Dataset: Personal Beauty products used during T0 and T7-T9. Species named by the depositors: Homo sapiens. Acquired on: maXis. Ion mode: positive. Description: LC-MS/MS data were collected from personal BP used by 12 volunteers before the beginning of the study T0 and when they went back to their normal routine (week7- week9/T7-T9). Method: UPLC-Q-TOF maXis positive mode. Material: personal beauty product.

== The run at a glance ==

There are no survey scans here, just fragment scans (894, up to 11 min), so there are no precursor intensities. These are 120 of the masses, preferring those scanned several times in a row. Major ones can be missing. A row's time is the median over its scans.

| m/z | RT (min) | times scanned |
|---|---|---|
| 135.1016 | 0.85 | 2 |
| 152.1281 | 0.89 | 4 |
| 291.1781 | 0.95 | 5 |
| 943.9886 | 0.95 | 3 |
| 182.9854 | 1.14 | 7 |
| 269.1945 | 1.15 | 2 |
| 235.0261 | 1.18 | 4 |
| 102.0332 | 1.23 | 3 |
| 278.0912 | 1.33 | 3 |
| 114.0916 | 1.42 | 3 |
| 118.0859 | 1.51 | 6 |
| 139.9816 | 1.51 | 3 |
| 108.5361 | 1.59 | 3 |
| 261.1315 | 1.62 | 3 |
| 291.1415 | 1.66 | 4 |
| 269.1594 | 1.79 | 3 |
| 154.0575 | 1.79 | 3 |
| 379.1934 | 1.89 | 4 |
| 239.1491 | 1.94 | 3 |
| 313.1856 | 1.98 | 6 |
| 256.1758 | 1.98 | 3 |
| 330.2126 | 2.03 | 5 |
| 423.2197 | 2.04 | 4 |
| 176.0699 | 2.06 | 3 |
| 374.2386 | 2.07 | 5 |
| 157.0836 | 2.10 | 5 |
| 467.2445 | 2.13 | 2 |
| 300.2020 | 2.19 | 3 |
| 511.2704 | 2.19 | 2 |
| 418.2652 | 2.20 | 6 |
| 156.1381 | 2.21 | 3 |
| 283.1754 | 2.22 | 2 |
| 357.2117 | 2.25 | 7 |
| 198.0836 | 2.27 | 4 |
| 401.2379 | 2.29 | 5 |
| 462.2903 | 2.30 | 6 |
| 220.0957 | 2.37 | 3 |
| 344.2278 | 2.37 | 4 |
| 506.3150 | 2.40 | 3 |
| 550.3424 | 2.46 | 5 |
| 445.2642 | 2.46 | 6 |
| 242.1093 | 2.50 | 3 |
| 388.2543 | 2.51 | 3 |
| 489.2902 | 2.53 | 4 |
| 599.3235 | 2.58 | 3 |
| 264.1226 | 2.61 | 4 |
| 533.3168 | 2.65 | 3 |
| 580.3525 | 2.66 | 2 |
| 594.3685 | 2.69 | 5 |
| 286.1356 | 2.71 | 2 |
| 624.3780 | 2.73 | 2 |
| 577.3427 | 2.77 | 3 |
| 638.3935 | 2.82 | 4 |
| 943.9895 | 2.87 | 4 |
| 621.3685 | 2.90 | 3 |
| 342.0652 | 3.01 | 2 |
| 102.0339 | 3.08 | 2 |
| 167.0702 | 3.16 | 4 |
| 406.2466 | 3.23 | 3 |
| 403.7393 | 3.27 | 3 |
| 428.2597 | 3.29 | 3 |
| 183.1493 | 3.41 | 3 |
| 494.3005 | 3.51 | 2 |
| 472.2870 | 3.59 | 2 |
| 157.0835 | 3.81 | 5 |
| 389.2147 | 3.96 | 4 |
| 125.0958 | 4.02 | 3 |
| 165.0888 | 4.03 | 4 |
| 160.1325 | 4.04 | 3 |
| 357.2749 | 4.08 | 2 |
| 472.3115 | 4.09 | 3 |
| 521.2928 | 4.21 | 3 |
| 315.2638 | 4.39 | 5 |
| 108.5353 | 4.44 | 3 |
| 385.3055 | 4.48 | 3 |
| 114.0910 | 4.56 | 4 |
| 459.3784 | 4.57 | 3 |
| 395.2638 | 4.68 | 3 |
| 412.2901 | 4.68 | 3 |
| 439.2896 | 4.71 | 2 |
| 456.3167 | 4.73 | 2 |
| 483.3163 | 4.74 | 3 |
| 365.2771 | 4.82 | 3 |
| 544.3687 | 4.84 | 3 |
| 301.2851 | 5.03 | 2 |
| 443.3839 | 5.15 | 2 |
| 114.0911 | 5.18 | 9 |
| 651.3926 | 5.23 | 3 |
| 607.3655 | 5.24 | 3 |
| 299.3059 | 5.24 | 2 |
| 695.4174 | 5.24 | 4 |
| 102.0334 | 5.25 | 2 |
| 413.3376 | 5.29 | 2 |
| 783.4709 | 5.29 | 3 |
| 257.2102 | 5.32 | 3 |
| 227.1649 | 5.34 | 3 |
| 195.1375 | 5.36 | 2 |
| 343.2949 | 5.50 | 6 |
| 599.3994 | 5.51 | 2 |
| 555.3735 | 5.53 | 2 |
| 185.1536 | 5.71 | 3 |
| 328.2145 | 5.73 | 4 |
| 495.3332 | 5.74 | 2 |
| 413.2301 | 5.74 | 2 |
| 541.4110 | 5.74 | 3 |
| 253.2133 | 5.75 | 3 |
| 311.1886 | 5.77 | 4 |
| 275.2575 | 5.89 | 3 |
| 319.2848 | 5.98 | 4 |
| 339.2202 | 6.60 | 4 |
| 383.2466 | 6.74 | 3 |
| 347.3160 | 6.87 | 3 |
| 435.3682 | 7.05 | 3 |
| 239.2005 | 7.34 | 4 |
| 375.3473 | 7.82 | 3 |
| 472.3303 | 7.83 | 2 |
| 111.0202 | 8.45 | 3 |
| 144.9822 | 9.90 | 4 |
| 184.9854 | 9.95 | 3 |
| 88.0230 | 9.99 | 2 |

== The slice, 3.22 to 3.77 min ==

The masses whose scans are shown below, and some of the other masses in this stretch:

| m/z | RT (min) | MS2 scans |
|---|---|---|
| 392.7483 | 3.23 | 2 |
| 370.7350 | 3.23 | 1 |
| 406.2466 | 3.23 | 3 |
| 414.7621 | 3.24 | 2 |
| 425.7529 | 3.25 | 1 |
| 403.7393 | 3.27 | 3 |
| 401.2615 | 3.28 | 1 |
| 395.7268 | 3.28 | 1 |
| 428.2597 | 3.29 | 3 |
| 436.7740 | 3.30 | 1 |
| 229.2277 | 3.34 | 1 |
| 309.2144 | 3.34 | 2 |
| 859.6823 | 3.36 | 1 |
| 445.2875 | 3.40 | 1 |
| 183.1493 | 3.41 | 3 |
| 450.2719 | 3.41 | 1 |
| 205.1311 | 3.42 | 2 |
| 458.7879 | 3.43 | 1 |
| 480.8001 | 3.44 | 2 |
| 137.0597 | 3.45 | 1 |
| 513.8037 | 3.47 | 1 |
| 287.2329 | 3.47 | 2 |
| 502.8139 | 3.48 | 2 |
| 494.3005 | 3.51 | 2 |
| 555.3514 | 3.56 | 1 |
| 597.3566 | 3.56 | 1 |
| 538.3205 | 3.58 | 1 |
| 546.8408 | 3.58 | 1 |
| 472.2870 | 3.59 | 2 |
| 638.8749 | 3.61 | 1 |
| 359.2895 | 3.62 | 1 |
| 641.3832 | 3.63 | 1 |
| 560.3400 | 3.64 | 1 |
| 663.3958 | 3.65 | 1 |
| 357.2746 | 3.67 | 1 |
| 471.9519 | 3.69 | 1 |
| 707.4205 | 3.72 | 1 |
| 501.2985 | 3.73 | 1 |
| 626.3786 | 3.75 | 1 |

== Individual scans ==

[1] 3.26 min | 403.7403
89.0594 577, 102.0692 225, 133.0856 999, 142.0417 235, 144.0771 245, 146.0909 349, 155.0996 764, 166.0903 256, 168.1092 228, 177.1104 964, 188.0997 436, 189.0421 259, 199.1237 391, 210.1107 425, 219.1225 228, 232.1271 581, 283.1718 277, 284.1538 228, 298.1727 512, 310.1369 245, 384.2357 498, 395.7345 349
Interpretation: Small ions: 146.0909 C5H12N3O2+, 89.0594 C4H9O2+.

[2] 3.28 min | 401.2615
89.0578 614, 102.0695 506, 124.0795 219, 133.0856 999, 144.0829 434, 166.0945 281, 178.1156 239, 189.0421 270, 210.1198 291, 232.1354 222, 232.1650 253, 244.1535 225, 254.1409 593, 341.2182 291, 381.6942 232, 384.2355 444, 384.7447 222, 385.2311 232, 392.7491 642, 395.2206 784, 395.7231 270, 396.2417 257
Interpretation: Losses from the precursor: NH3 to 384.2355.

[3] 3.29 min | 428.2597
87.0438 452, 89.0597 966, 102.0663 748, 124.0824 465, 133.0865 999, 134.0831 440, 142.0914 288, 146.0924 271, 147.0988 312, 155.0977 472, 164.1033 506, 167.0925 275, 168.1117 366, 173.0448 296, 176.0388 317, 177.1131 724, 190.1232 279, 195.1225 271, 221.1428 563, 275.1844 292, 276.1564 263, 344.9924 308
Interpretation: Small ions: 89.0597 C4H9O2+, 87.0438 C4H7O2+.

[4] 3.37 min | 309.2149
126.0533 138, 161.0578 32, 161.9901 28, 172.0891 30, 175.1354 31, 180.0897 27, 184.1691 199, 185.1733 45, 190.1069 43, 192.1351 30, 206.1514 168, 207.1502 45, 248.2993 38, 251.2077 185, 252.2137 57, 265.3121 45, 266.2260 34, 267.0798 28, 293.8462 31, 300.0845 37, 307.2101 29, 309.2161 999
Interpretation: Tentatively carboxymethyl-dimethyl-[3-(octanoylamino)propyl]azanium, CCCCCCCC(=O)NCCC[N+](C)(C)CC(=O)[O-] (C15H30N2O3, [M+Na]+).
Ranked candidates for C15H30N2O3 [M+Na]+:
- carboxymethyl-dimethyl-[3-(octanoylamino)propyl]azanium, CCCCCCCC(=O)NCCC[N+](C)(C)CC(=O)[O-] (64%)
- something else (36%)
Peak assignments:
- m/z 126.0533 C4H9NNaO2+
- m/z 184.1691 C11H22NO+
- m/z 192.1351 C10H19NNaO+
- m/z 206.1514 C11H21NNaO+
- m/z 207.1502 C12H19N2O+
- m/z 251.2077 C13H28N2NaO+ loss of C2H2O2
- m/z 309.2161 C15H30N2NaO3+ precursor

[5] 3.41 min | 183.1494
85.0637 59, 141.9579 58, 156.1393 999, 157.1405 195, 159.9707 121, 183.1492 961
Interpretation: Ion C10H19N2O+, likely [M+H]+ of C10H18N2O; structure open. A better scan would help confirm this.
Peak assignments:
- m/z 85.0637 C5H9O+ loss of C5H10N2
- m/z 156.1393 C9H18NO+ loss of HCN
- m/z 183.1492 C10H19N2O+ precursor

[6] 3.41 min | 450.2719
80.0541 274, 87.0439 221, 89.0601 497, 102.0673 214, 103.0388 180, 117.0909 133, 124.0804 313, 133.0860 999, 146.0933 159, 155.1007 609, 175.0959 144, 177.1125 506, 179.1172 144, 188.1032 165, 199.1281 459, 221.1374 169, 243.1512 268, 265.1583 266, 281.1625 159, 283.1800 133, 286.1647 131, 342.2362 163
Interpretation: Small ions: 103.0388 C4H7O3+, 89.0601 C4H9O2+, 87.0439 C4H7O2+.

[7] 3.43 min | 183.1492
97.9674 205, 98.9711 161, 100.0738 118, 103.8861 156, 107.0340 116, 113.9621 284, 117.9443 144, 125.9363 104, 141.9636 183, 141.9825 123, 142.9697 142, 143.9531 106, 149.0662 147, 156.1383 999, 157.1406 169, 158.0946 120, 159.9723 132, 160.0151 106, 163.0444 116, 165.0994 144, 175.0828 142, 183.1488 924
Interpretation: Composition C10H19N2O+; not identified further. A better scan would help confirm this. Much of the strong signal is not assigned to this ion.

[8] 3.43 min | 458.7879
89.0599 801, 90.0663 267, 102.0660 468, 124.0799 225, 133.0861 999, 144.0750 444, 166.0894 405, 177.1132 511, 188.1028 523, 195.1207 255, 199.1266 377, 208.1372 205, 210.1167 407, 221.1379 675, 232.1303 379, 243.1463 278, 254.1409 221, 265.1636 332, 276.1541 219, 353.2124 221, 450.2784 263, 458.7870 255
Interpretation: Small ions: 89.0599 C4H9O2+.

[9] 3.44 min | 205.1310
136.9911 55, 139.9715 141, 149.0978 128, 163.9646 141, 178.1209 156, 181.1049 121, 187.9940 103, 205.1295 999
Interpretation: Elutes with scan 5, and the two masses fit one molecule, C10H18N2O, as [M+H]+ there and [M+Na]+ here. That would make the ion C10H18N2NaO+.

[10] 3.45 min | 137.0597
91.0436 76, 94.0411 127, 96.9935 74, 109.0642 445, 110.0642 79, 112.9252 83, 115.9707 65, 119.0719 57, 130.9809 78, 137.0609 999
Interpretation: Ion C8H9O2+, likely [M+H]+ of C8H8O2; structure open.
Ranked candidates for C8H8O2 [M+H]+:
- 3-Methoxybenzaldehyde, COc1cccc(C=O)c1 (39%)
- 3a,4,6,6a-tetrahydropentalene-1,5-dione, O=C1CC2C=CC(=O)C2C1 (17%)
- Anisaldehyde, COc1ccc(C=O)cc1 (6%)
- something else (38%)
Peak assignments:
- m/z 109.0642 C7H9O+ loss of CO
- m/z 137.0609 C8H9O2+ precursor

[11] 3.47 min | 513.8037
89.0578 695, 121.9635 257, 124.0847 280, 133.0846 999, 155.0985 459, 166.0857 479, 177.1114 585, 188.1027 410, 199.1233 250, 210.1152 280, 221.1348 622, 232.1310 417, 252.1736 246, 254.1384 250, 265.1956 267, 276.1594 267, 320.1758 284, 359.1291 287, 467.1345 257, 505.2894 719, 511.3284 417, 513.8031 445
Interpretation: Unassigned.

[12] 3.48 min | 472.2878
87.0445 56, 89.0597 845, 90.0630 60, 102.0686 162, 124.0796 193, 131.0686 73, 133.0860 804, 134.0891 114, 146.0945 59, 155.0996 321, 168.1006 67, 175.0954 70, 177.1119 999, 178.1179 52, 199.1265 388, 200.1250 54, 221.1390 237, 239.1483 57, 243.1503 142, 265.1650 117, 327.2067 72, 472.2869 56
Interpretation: Small ions: 89.0597 C4H9O2+, 87.0445 C4H7O2+.

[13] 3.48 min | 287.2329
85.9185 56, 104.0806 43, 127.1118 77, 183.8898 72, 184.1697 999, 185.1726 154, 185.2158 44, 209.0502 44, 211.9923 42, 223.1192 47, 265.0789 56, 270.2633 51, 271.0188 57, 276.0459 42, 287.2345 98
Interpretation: Composition C15H31N2O3+; not identified further. A better scan would help confirm this.
Ranked candidates for C15H30N2O3 [M+H]+:
- carboxymethyl-dimethyl-[3-(octanoylamino)propyl]azanium, CCCCCCCC(=O)NCCC[N+](C)(C)CC(=O)[O-] (32%)
- something else (68%)
Peak assignments:
- m/z 127.1118 C8H15O+
- m/z 184.1697 C11H22NO+
- m/z 287.2345 C15H31N2O3+ precursor

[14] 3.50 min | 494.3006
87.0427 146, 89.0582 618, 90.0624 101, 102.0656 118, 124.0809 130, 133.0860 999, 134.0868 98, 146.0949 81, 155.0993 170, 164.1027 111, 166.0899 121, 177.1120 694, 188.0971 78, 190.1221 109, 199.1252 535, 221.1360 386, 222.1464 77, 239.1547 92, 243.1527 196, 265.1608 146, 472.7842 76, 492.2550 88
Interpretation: Small ions: 89.0582 C4H9O2+, 87.0427 C4H7O2+.

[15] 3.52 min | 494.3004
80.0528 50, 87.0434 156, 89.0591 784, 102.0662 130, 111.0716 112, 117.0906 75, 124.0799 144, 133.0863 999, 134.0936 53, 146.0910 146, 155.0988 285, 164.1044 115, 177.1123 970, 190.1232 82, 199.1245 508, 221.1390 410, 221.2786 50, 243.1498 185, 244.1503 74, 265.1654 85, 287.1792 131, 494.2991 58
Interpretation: Small ions: 146.0910 C5H12N3O2+, 89.0591 C4H9O2+, 87.0434 C4H7O2+.

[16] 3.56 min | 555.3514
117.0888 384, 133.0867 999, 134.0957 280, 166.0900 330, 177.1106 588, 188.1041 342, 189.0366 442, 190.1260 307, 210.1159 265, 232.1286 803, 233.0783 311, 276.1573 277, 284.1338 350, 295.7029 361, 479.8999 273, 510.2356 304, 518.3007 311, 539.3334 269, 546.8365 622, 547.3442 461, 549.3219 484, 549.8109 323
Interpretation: Best ion formula, uncertain: C26H47N6O7+. This spectrum alone may not be enough to confirm it.
Peak assignments:
- m/z 134.0957 C9H12N+
- m/z 232.1286 C9H18N3O4+
- m/z 284.1338 C11H18N5O4+

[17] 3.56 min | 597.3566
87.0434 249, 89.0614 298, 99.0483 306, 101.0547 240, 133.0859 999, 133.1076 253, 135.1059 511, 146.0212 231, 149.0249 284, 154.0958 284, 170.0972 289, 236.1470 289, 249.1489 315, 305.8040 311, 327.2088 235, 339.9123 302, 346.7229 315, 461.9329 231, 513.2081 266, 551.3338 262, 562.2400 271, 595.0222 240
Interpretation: Small ions: 170.0972 C12H12N+, 87.0434 C4H7O2+.

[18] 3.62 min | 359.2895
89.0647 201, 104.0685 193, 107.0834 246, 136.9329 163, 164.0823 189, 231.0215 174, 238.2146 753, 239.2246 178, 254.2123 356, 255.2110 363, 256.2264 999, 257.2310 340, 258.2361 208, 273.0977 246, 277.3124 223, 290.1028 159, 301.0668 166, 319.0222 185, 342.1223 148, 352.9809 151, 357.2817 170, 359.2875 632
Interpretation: Candidate ion formulas, none certain: C19H39N2O4+ 0.08.

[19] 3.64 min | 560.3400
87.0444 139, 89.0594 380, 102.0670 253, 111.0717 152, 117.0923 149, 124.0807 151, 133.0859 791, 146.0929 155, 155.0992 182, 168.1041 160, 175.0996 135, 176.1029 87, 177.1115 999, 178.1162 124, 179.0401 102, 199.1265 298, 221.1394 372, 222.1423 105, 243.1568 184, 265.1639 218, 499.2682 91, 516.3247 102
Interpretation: Small ions: 117.0923 C6H13O2+, 89.0594 C4H9O2+, 87.0444 C4H7O2+.

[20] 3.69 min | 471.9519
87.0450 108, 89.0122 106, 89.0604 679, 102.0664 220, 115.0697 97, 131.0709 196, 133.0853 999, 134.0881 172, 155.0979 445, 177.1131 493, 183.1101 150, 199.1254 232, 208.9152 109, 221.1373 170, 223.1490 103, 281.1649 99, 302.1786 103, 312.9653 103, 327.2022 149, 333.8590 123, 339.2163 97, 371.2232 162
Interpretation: Small ions: 89.0604 C4H9O2+, 87.0450 C4H7O2+.

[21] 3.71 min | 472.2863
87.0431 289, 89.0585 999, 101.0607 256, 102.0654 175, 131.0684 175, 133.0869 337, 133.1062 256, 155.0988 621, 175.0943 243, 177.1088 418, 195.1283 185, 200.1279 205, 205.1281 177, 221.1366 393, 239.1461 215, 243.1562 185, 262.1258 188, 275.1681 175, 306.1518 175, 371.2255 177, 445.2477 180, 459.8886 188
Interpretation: Small ions: 101.0607 C5H9O2+, 89.0585 C4H9O2+, 87.0431 C4H7O2+.

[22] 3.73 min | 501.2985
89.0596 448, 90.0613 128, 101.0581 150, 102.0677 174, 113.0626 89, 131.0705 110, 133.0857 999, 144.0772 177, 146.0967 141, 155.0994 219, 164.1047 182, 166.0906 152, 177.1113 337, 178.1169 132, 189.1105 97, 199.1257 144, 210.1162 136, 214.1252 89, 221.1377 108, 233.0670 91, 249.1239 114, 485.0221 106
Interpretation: Small ions: 146.0967 C10H12N+, 89.0596 C4H9O2+.

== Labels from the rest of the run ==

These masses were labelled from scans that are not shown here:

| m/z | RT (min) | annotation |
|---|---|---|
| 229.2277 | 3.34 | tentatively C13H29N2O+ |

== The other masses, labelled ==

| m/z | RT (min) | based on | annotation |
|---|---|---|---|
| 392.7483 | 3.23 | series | probably an ethoxylated polymer, in a series 44.026 Da apart in neutral mass |
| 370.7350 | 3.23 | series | probably an ethoxylated polymer, in a series 44.026 Da apart in neutral mass |
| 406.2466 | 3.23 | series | probably an ethoxylated polymer, in a series 44.026 Da apart in neutral mass |
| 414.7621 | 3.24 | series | probably an ethoxylated polymer, in a series 44.026 Da apart in neutral mass |
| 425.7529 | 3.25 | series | probably an ethoxylated polymer, in a series 44.026 Da apart in neutral mass |
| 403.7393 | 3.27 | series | probably an ethoxylated polymer, in a series 44.026 Da apart in neutral mass |
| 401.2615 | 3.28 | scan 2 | unknown |
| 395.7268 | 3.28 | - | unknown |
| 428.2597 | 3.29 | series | probably an ethoxylated polymer, in a series 44.026 Da apart in neutral mass |
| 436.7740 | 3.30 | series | probably an ethoxylated polymer, in a series 44.026 Da apart in neutral mass |
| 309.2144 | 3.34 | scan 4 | tentatively carboxymethyl-dimethyl-[3-(octanoylamino)propyl]azanium, C15H30N2O3 [M+Na]+, usually a lab contaminant |
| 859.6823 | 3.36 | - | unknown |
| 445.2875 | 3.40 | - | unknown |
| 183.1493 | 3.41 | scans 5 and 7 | probably C10H18N2O [M+H]+ |
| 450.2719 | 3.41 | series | probably an ethoxylated polymer, in a series 44.026 Da apart in neutral mass |
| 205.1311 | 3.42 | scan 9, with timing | probably [M+Na]+ of the molecule that gives 183.1493 (C10H18N2O) |
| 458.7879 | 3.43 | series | probably an ethoxylated polymer, in a series 44.026 Da apart in neutral mass |
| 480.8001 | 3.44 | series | probably an ethoxylated polymer, in a series 44.026 Da apart in neutral mass |
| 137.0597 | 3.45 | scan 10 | probably C8H8O2 [M+H]+ |
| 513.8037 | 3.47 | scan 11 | unknown |
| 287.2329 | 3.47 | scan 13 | probably C15H31N2O3+ |
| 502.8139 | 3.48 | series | probably an ethoxylated polymer, in a series 44.026 Da apart in neutral mass |
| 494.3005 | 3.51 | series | probably an ethoxylated polymer, in a series 44.026 Da apart in neutral mass |
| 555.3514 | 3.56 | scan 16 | tentatively C26H47N6O7+ |
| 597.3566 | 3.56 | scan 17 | unknown |
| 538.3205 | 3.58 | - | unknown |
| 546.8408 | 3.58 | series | probably an ethoxylated polymer, in a series 44.026 Da apart in neutral mass |
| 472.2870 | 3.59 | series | probably an ethoxylated polymer, in a series 44.026 Da apart in neutral mass |
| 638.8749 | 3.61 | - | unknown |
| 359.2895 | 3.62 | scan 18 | unknown |
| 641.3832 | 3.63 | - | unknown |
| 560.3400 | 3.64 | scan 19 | unknown |
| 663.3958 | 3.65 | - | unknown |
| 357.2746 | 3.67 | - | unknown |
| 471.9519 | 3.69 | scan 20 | unknown |
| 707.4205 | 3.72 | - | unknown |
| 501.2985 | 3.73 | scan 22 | unknown |
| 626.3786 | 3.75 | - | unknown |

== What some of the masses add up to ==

- At 3.41 min, 2 masses probably come from one molecule, C10H18N2O: 183.1493 [M+H]+ and 205.1311 [M+Na]+.